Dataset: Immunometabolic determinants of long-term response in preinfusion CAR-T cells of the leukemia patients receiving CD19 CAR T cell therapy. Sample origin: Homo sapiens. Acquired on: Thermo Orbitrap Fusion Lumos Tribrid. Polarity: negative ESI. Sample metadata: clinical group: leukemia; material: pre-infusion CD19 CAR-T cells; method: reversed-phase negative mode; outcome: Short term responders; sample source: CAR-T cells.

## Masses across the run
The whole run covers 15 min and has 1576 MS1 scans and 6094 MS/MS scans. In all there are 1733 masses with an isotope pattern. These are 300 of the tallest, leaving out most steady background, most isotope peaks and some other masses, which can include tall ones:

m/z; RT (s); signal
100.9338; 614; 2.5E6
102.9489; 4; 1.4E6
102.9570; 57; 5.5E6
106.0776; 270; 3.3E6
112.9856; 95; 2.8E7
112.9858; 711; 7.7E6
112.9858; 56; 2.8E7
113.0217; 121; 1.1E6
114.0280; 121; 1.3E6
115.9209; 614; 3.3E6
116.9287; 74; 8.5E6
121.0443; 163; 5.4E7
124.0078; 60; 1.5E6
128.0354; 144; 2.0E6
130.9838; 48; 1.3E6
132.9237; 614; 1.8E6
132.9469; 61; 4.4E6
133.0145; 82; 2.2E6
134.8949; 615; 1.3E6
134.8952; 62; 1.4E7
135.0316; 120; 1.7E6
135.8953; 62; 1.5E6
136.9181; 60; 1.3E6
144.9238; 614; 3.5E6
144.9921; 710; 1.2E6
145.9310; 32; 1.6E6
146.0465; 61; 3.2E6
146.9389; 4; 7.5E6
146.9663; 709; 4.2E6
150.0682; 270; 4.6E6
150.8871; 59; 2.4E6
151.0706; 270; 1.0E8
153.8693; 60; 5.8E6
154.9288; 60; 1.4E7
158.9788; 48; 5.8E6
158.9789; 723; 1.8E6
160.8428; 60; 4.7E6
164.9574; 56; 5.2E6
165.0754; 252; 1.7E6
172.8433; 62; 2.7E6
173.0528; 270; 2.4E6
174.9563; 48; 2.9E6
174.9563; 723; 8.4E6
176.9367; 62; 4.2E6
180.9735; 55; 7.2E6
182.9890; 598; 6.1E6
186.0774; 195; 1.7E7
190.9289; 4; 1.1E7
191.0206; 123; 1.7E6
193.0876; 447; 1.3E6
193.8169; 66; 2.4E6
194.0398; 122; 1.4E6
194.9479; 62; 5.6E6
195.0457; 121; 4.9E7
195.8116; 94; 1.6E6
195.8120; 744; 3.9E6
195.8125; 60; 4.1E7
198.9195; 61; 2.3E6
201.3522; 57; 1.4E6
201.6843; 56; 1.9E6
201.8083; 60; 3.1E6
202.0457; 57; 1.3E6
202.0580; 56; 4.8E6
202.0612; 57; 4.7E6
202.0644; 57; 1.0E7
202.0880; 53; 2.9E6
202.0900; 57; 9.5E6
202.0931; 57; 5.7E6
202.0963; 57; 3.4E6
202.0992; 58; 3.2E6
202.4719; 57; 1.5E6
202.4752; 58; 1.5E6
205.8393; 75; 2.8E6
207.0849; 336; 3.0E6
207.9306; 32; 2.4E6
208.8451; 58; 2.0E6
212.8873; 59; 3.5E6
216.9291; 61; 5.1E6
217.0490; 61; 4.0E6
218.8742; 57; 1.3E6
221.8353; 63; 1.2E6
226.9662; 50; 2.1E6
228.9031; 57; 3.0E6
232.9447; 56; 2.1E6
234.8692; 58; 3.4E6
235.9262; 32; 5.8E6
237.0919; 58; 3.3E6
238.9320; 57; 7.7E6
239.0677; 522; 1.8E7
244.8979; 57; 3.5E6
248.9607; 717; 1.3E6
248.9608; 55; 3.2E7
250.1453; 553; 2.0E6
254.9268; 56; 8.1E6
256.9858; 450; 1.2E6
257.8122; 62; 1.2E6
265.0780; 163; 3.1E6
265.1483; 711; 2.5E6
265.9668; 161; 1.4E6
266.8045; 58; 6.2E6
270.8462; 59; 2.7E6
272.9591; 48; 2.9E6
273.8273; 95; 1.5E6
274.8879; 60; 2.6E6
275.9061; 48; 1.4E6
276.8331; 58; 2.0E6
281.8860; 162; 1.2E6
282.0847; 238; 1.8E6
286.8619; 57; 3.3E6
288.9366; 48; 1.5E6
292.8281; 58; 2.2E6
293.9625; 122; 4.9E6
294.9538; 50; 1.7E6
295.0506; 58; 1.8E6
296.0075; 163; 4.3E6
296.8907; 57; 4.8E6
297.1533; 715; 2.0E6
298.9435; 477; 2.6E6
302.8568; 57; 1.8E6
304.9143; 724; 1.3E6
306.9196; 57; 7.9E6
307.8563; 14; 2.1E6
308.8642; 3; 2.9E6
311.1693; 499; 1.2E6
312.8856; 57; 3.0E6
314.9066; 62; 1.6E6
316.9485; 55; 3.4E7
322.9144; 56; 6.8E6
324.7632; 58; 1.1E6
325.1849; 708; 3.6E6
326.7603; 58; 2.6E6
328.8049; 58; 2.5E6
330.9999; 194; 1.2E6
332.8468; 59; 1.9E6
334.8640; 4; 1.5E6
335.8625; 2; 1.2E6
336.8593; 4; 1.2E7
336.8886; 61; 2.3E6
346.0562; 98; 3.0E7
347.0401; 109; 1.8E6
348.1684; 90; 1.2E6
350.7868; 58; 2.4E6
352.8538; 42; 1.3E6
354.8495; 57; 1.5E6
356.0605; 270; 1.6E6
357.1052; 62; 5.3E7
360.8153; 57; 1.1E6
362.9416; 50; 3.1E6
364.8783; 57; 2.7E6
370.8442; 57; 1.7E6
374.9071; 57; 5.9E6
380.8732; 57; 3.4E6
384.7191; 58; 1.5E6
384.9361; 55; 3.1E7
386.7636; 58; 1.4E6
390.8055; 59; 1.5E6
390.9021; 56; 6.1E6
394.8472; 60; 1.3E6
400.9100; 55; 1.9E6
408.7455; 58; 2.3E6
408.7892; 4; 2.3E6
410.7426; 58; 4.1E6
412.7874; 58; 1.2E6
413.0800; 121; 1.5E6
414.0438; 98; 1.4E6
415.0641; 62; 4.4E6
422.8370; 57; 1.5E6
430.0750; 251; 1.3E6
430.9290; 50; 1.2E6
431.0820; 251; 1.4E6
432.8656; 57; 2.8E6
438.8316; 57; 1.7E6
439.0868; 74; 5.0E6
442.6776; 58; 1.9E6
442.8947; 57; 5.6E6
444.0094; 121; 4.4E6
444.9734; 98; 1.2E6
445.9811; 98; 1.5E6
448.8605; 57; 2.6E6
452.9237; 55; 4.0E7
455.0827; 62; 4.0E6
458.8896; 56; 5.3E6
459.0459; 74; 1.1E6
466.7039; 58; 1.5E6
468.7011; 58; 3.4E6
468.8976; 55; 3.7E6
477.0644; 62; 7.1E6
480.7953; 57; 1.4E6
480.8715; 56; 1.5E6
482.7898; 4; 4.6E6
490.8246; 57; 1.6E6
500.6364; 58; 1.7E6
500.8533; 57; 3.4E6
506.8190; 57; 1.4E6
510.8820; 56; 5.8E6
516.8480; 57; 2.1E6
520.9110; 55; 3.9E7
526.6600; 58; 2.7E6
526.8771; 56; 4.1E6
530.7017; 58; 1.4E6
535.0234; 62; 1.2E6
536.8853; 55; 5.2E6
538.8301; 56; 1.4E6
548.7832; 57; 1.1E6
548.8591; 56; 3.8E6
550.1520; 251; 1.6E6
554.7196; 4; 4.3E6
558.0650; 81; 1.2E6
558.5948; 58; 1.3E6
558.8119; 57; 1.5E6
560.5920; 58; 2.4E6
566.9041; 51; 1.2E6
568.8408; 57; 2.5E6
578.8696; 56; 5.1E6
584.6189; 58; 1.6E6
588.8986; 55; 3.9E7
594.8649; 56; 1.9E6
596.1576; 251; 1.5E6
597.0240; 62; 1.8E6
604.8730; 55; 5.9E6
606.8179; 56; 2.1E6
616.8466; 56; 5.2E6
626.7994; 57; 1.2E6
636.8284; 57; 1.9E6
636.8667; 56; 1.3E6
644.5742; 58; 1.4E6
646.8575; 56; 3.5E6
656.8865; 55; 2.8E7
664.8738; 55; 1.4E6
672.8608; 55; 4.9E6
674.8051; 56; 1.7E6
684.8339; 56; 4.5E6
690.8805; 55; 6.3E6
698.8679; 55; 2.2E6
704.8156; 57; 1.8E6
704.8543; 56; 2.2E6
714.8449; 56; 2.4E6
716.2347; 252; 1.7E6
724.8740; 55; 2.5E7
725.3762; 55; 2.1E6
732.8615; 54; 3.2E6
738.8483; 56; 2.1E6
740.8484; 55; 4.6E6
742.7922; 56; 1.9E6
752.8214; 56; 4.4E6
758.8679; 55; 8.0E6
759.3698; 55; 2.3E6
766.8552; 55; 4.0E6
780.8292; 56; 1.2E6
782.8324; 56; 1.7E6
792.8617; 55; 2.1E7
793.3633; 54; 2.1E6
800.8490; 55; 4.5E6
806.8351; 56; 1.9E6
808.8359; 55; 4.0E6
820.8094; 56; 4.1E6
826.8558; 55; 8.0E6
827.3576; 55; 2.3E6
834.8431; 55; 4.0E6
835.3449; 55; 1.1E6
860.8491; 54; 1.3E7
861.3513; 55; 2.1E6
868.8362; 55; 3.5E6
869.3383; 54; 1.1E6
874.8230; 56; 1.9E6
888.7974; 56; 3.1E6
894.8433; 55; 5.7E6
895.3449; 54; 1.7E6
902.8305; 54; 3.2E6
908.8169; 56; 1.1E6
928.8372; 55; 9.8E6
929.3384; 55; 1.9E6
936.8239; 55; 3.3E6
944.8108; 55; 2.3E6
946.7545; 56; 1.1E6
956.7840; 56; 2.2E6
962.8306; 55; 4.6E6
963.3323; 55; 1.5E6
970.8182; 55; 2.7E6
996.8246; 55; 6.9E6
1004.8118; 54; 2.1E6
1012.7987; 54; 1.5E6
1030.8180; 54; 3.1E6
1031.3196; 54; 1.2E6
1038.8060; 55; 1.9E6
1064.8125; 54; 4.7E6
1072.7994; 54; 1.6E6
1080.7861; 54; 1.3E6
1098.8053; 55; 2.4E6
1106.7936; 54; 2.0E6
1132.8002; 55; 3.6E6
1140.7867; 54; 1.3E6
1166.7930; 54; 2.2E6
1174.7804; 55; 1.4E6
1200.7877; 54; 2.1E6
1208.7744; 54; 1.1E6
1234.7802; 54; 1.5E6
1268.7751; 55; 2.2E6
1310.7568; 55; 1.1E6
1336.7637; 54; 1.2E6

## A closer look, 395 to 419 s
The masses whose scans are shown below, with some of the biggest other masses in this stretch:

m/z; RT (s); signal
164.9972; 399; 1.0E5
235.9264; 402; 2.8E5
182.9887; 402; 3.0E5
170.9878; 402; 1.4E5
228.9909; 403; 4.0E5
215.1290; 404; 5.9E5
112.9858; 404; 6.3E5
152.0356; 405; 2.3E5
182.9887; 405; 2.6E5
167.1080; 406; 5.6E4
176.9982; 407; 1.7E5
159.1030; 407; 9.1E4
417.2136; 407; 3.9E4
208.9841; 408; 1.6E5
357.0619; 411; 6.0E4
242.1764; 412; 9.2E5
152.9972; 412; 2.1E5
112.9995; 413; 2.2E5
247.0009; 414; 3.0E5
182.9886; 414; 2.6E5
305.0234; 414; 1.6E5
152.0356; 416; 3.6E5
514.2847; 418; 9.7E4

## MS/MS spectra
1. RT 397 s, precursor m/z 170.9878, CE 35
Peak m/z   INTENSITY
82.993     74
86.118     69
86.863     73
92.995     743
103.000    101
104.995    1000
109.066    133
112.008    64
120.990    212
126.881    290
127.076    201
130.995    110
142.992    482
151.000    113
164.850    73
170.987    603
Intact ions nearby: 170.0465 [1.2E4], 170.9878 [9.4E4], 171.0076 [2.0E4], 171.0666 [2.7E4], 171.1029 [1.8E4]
Tentative composition C5F5O-. Estimated probability 0.82.
Possible structures for C5HF5O [M-H]- (probability):
- 3,4,4,5,5-pentafluorocyclopent-2-en-1-one, O=C1C=C(F)C(F)(F)C1(F)F 0.07
- 2,3,4,5,6-pentafluoro-2H-pyran, FC1=C(F)C(F)=C(F)C(F)O1 0.04
- O=C1C(F)=CC(F)(F)C1(F)F (in silico) 0.04
- not listed 0.85
Peak assignments:
- m/z 82.993 C4FO-
- m/z 92.995 C3F3-
- m/z 104.995 C4F3-
- m/z 120.990 C4F3O-
- m/z 142.992 C4F5-
- m/z 170.987 C5F5O- precursor

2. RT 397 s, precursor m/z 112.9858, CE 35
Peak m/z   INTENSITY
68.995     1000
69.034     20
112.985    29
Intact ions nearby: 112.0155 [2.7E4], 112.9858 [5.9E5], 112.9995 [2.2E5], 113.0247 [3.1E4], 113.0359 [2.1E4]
Likely Trifluoroacetic acid, O=C(O)C(F)(F)F (C2HF3O2, [M-H]-). Estimated probability 0.77. Class: Carboxylic acids and derivatives. This scan alone may not settle the call.
Possible structures for C2HF3O2 [M-H]- (probability):
- Trifluoroacetic acid, O=C(O)C(F)(F)F 0.77
- not listed 0.23
Peak assignments:
- m/z 68.995 CF3-
- m/z 112.985 C2F3O2- precursor

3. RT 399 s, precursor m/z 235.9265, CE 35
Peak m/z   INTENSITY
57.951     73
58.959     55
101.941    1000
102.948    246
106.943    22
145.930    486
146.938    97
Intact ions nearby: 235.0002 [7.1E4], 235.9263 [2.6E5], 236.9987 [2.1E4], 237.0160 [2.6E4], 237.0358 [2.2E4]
Reads as inorganic or metal-containing ion. Estimated probability 0.80.

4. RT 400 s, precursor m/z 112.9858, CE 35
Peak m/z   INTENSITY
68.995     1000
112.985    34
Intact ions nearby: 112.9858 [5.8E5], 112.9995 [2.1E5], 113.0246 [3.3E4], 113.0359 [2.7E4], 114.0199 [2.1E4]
Likely Trifluoroacetic acid, O=C(O)C(F)(F)F (C2HF3O2, [M-H]-). Estimated probability 0.77. Class: Carboxylic acids and derivatives. This scan alone may not settle the call.
Possible structures for C2HF3O2 [M-H]- (probability):
- Trifluoroacetic acid, O=C(O)C(F)(F)F 0.77
- not listed 0.23
Peak assignments:
- m/z 68.995 CF3-
- m/z 112.985 C2F3O2- precursor

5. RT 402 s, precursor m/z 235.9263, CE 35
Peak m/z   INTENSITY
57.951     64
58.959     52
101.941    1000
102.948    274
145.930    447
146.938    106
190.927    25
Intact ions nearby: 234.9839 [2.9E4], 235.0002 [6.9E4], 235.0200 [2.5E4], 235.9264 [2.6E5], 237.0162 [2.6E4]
Reads as inorganic or metal-containing ion. Estimated probability 0.80.

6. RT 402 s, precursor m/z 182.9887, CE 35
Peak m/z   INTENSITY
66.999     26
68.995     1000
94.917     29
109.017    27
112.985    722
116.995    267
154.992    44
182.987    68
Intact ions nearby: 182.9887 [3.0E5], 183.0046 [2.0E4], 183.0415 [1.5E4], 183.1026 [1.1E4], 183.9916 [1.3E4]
Tentative composition C3HF6O2-. The call may need more than this one scan. Estimated probability 0.77.
Peak assignments:
- m/z 68.995 CF3-
- m/z 112.985 C2F3O2-
- m/z 182.987 C3HF6O2- precursor

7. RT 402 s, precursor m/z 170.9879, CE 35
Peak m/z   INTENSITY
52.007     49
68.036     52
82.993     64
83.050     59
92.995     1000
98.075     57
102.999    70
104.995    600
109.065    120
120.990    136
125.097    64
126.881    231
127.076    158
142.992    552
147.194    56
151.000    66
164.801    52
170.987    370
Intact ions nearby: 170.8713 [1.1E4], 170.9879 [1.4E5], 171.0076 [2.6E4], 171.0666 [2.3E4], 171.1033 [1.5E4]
Tentative composition C5F5O-. Estimated probability 0.82.
Possible structures for C5HF5O [M-H]- (probability):
- 3,4,4,5,5-pentafluorocyclopent-2-en-1-one, O=C1C=C(F)C(F)(F)C1(F)F 0.07
- 2,3,4,5,6-pentafluoro-2H-pyran, FC1=C(F)C(F)=C(F)C(F)O1 0.04
- O=C1C(F)=CC(F)(F)C1(F)F (in silico) 0.04
- not listed 0.85
Peak assignments:
- m/z 82.993 C4FO-
- m/z 92.995 C3F3-
- m/z 104.995 C4F3-
- m/z 120.990 C4F3O-
- m/z 142.992 C4F5-
- m/z 170.987 C5F5O- precursor

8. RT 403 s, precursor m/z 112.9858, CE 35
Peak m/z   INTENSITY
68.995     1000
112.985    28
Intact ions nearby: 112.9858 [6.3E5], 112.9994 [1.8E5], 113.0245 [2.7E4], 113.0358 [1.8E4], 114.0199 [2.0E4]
Likely Trifluoroacetic acid, O=C(O)C(F)(F)F (C2HF3O2, [M-H]-). Estimated probability 0.77. Class: Carboxylic acids and derivatives. This scan alone may not settle the call.
Possible structures for C2HF3O2 [M-H]- (probability):
- Trifluoroacetic acid, O=C(O)C(F)(F)F 0.77
- not listed 0.23
Peak assignments:
- m/z 68.995 CF3-
- m/z 112.985 C2F3O2- precursor

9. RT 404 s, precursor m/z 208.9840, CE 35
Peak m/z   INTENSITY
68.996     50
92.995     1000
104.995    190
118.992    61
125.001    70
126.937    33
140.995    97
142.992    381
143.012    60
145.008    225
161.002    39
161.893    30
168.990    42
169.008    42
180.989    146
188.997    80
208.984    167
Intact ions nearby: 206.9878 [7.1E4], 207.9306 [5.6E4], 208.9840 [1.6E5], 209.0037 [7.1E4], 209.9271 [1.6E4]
Ion C5F7O-, likely [M-H]- of C5HF7O; structure open. Estimated probability 0.81.
Peak assignments:
- m/z 68.996 CF3-
- m/z 92.995 C3F3-
- m/z 104.995 C4F3-
- m/z 118.992 C2F5-
- m/z 142.992 C4F5-
- m/z 180.989 C4F7-
- m/z 208.984 C5F7O- precursor

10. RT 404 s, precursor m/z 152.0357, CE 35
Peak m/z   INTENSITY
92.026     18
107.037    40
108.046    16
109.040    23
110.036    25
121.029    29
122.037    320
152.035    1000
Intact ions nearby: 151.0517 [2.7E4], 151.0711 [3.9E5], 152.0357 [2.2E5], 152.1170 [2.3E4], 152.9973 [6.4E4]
Ion C7H6NO3-, likely [M-H]- of C7H7NO3; structure open.

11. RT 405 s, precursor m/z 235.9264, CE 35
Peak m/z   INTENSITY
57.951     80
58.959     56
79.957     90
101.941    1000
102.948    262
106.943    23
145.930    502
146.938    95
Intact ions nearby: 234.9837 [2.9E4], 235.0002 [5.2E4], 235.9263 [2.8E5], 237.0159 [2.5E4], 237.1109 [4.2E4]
Reads as inorganic or metal-containing ion. Estimated probability 0.80.

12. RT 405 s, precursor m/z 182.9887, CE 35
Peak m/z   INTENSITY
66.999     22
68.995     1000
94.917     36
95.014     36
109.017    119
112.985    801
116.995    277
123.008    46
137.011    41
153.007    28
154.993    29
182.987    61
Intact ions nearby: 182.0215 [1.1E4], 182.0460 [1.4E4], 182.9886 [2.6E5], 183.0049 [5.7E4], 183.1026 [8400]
Tentative composition C3HF6O2-. The call may need more than this one scan. Estimated probability 0.77.
Peak assignments:
- m/z 68.995 CF3-
- m/z 112.985 C2F3O2-
- m/z 182.987 C3HF6O2- precursor

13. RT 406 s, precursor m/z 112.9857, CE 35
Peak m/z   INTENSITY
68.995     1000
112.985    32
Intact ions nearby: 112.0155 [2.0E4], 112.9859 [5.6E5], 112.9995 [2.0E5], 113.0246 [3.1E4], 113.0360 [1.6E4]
Likely Trifluoroacetic acid, O=C(O)C(F)(F)F (C2HF3O2, [M-H]-). This scan alone may not settle the call. Estimated probability 0.77.
Possible structures for C2HF3O2 [M-H]- (probability):
- Trifluoroacetic acid, O=C(O)C(F)(F)F 0.77
- not listed 0.23
Peak assignments:
- m/z 68.995 CF3-
- m/z 112.985 C2F3O2- precursor

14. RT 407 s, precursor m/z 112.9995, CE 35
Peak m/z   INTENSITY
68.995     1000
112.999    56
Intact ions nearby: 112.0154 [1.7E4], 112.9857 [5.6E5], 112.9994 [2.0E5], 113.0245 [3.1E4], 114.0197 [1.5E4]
Ion formula C3HN2O3-; adduct and structure open. Much of the strong signal is not assigned to this ion. The spectrum may be mixed.

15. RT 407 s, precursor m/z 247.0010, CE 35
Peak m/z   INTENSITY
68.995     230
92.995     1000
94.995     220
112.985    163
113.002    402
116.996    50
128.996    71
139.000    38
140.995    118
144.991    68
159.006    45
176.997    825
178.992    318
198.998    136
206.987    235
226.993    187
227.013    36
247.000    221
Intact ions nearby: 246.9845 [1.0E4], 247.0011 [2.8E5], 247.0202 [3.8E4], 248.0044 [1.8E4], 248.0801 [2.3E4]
Ion formula C8H2F7O-; adduct and structure open. This scan alone may not settle the call.

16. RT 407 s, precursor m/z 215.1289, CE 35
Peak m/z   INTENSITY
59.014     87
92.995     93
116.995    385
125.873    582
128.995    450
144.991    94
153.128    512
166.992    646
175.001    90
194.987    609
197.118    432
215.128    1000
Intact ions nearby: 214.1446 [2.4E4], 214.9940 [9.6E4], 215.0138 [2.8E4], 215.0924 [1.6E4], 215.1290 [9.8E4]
Ion formula C11H19O4-; adduct and structure open. The spectrum may be mixed.

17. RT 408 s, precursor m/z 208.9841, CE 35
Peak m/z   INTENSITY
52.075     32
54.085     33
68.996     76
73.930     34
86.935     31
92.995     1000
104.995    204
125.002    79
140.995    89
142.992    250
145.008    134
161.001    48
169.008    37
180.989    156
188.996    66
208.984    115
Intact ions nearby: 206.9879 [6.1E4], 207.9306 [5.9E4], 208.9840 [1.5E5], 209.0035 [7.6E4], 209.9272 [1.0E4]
Ion C5F7O-, likely [M-H]- of C5HF7O; structure open. Estimated probability 0.81.
Peak assignments:
- m/z 68.996 CF3-
- m/z 92.995 C3F3-
- m/z 104.995 C4F3-
- m/z 142.992 C4F5-
- m/z 180.989 C4F7-
- m/z 208.984 C5F7O- precursor

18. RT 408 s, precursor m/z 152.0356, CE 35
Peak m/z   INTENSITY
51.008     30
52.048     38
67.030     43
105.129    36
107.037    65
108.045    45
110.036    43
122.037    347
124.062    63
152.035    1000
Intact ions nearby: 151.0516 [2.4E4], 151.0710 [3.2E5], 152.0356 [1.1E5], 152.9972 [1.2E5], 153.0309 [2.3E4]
Ion C7H6NO3-, likely [M-H]- of C7H7NO3; structure open.

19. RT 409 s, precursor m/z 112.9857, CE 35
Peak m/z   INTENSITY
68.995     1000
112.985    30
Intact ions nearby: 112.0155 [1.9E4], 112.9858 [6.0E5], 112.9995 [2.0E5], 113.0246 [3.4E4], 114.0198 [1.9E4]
Likely Trifluoroacetic acid, O=C(O)C(F)(F)F (C2HF3O2, [M-H]-). This scan alone may not settle the call. Estimated probability 0.77.
Possible structures for C2HF3O2 [M-H]- (probability):
- Trifluoroacetic acid, O=C(O)C(F)(F)F 0.77
- not listed 0.23
Peak assignments:
- m/z 68.995 CF3-
- m/z 112.985 C2F3O2- precursor

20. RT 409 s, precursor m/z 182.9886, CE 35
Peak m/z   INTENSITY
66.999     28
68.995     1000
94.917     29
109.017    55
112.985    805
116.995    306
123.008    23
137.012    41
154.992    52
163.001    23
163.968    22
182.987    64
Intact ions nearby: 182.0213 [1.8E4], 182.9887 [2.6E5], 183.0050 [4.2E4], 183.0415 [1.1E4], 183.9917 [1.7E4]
Tentative composition C3HF6O2-. The call may need more than this one scan. Estimated probability 0.77.
Peak assignments:
- m/z 68.995 CF3-
- m/z 112.985 C2F3O2-
- m/z 154.992 C2HF6O-
- m/z 182.987 C3HF6O2- precursor

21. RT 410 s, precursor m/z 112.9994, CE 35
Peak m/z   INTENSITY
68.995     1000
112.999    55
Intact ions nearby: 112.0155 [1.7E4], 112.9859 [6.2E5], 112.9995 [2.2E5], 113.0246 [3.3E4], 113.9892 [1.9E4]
Ion formula C3HN2O3-; adduct and structure open. Much of the strong signal is not assigned to this ion. The spectrum may be mixed.

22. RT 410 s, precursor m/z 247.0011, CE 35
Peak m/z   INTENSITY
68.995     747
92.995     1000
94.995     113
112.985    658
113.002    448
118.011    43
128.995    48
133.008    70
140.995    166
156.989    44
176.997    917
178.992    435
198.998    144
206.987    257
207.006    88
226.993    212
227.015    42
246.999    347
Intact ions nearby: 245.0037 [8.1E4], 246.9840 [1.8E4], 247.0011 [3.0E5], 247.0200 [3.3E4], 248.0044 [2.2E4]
Ion formula C8H2F7O-; adduct and structure open. This scan alone may not settle the call.

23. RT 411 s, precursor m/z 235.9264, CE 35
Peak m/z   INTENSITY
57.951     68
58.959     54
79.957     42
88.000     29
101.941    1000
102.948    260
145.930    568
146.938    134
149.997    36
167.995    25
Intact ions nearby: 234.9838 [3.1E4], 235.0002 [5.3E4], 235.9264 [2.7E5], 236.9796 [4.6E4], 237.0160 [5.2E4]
Reads as inorganic or metal-containing ion. Estimated probability 0.80.

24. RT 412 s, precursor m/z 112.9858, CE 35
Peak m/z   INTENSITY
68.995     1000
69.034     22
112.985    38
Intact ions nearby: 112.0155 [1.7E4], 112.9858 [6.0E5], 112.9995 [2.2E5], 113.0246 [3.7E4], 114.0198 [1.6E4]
Likely Trifluoroacetic acid, O=C(O)C(F)(F)F (C2HF3O2, [M-H]-). This scan alone may not settle the call. Estimated probability 0.77.
Possible structures for C2HF3O2 [M-H]- (probability):
- Trifluoroacetic acid, O=C(O)C(F)(F)F 0.77
- not listed 0.23
Peak assignments:
- m/z 68.995 CF3-
- m/z 112.985 C2F3O2- precursor

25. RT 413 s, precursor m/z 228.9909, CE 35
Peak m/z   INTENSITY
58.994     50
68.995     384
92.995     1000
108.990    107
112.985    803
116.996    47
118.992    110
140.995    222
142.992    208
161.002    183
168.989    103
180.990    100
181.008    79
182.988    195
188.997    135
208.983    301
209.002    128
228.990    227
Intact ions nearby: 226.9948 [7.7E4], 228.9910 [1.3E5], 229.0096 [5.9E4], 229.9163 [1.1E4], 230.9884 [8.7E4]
Tentative composition C8F7-. Another ion of the same compound would help confirm this.

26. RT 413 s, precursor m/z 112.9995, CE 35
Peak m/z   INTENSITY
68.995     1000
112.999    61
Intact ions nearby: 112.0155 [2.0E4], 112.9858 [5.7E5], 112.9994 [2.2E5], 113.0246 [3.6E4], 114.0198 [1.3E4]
Ion formula C3HN2O3-; adduct and structure open. Much of the strong signal is not assigned to this ion. The spectrum may be mixed.

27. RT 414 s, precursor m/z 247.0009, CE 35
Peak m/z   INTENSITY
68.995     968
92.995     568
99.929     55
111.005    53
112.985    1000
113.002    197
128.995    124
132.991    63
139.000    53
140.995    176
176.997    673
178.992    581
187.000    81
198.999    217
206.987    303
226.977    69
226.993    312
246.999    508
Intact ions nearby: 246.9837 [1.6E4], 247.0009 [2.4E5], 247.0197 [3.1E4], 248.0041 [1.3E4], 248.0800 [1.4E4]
Ion C8H2F7O-, likely [M-H]- of C8H3F7O; structure open. This scan alone may not settle the call. Estimated probability 0.86.
Possible structures for C8H3F7O [M-H]- (probability):
- 4-fluoro-3,5-bis(trifluoromethyl)phenol, Oc1cc(C(F)(F)F)c(F)c(C(F)(F)F)c1 0.08
- 2-fluoro-3,5-bis(trifluoromethyl)phenol, Oc1cc(C(F)(F)F)cc(C(F)(F)F)c1F 0.06
- 3-fluoro-4,5-bis(trifluoromethyl)phenol, Oc1cc(F)c(C(F)(F)F)c(C(F)(F)F)c1 0.06
- 2-fluoro-3,4-bis(trifluoromethyl)phenol, Oc1ccc(C(F)(F)F)c(C(F)(F)F)c1F 0.04
- 3-fluoro-2,5-bis(trifluoromethyl)phenol, Oc1cc(C(F)(F)F)cc(F)c1C(F)(F)F 0.04
- not listed 0.72
Peak assignments:
- m/z 68.995 CF3-
- m/z 92.995 C3F3-
- m/z 132.991 C5F3O-
- m/z 178.992 C7F5-
- m/z 226.993 C8HF6O-
- m/z 246.999 C8H2F7O- precursor

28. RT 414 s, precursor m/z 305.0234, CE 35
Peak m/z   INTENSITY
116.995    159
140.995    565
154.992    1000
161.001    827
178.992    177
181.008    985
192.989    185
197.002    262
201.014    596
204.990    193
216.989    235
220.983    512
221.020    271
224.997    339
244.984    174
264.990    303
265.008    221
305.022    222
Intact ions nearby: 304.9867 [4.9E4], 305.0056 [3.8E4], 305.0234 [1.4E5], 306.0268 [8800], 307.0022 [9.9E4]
Probably not a sample metabolite as such: salt cluster ion, C8H12O8Na3-. This scan alone may not settle the call. Estimated probability 0.95.

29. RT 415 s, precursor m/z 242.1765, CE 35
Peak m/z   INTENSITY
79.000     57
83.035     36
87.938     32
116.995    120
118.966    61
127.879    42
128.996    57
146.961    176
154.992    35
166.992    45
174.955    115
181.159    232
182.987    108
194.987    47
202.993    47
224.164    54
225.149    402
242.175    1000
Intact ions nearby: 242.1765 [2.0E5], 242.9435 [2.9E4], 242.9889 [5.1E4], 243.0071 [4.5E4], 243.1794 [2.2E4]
Ion C13H24NO3-, likely [M-H]- of C13H25NO3; structure open.

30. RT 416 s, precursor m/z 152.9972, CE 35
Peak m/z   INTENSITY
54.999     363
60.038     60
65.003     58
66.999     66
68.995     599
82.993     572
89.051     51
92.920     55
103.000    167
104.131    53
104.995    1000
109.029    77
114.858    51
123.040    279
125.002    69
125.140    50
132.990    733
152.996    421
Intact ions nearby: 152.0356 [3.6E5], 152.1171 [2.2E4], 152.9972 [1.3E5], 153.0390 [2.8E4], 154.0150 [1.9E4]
Ion C5HF4O-, likely [M-H]- of C5H2F4O; structure open. Estimated probability 0.82.
Possible structures for C5H2F4O [M-H]- (probability):
- 2-fluoro-5-(trifluoromethyl)furan, Fc1ccc(C(F)(F)F)o1 0.11
- O=C(CC#CF)C(F)(F)F (in silico) 0.03
- not listed 0.86
Peak assignments:
- m/z 54.999 C3F-
- m/z 65.003 C4HO-
- m/z 66.999 C4F-
- m/z 68.995 CF3-
- m/z 82.993 C4FO-
- m/z 103.000 C4HF2O-
- m/z 104.995 C4F3-
- m/z 125.002 C4HF4-
- m/z 132.990 C5F3O-
- m/z 152.996 C5HF4O- precursor

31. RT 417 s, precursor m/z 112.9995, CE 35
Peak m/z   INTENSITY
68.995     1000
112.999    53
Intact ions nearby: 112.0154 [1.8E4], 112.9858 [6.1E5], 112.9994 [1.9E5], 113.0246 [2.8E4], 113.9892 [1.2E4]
Ion formula C3HN2O3-; adduct and structure open. Much of the strong signal is not assigned to this ion. The spectrum may be mixed.

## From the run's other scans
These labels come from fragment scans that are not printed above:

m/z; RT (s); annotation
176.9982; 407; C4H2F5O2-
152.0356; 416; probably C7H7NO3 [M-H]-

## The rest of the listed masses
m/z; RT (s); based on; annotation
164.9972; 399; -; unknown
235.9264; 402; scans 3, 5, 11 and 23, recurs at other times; probably an inorganic or metal-containing ion (perhaps background, or a peak's tail)
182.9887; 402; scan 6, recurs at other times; tentatively C3HF6O2- (perhaps background, or a peak's tail)
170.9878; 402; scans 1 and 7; tentatively C5F5O-
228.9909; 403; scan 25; tentatively C8F7-
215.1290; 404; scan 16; probably C11H19O4- (the spectrum may be mixed)
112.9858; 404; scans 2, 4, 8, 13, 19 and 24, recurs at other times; likely Trifluoroacetic acid, C2HF3O2 [M-H]-, usually a lab contaminant (perhaps background, or a peak's tail)
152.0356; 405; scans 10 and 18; probably C7H7NO3 [M-H]-
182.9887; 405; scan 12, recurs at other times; tentatively C3HF6O2- (perhaps background, or a peak's tail)
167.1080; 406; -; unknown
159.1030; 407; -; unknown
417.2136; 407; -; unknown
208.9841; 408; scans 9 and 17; probably C5HF7O [M-H]-
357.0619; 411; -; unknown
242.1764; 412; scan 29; probably C13H25NO3 [M-H]-
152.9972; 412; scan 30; probably C5H2F4O [M-H]-
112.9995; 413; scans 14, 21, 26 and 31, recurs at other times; probably C3HN2O3- (the spectrum may be mixed) (perhaps background, or a peak's tail)
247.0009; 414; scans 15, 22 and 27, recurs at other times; probably C8H3F7O [M-H]- (perhaps background, or a peak's tail)
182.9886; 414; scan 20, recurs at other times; tentatively C3HF6O2- (perhaps background, or a peak's tail)
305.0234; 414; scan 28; probably a salt cluster ion
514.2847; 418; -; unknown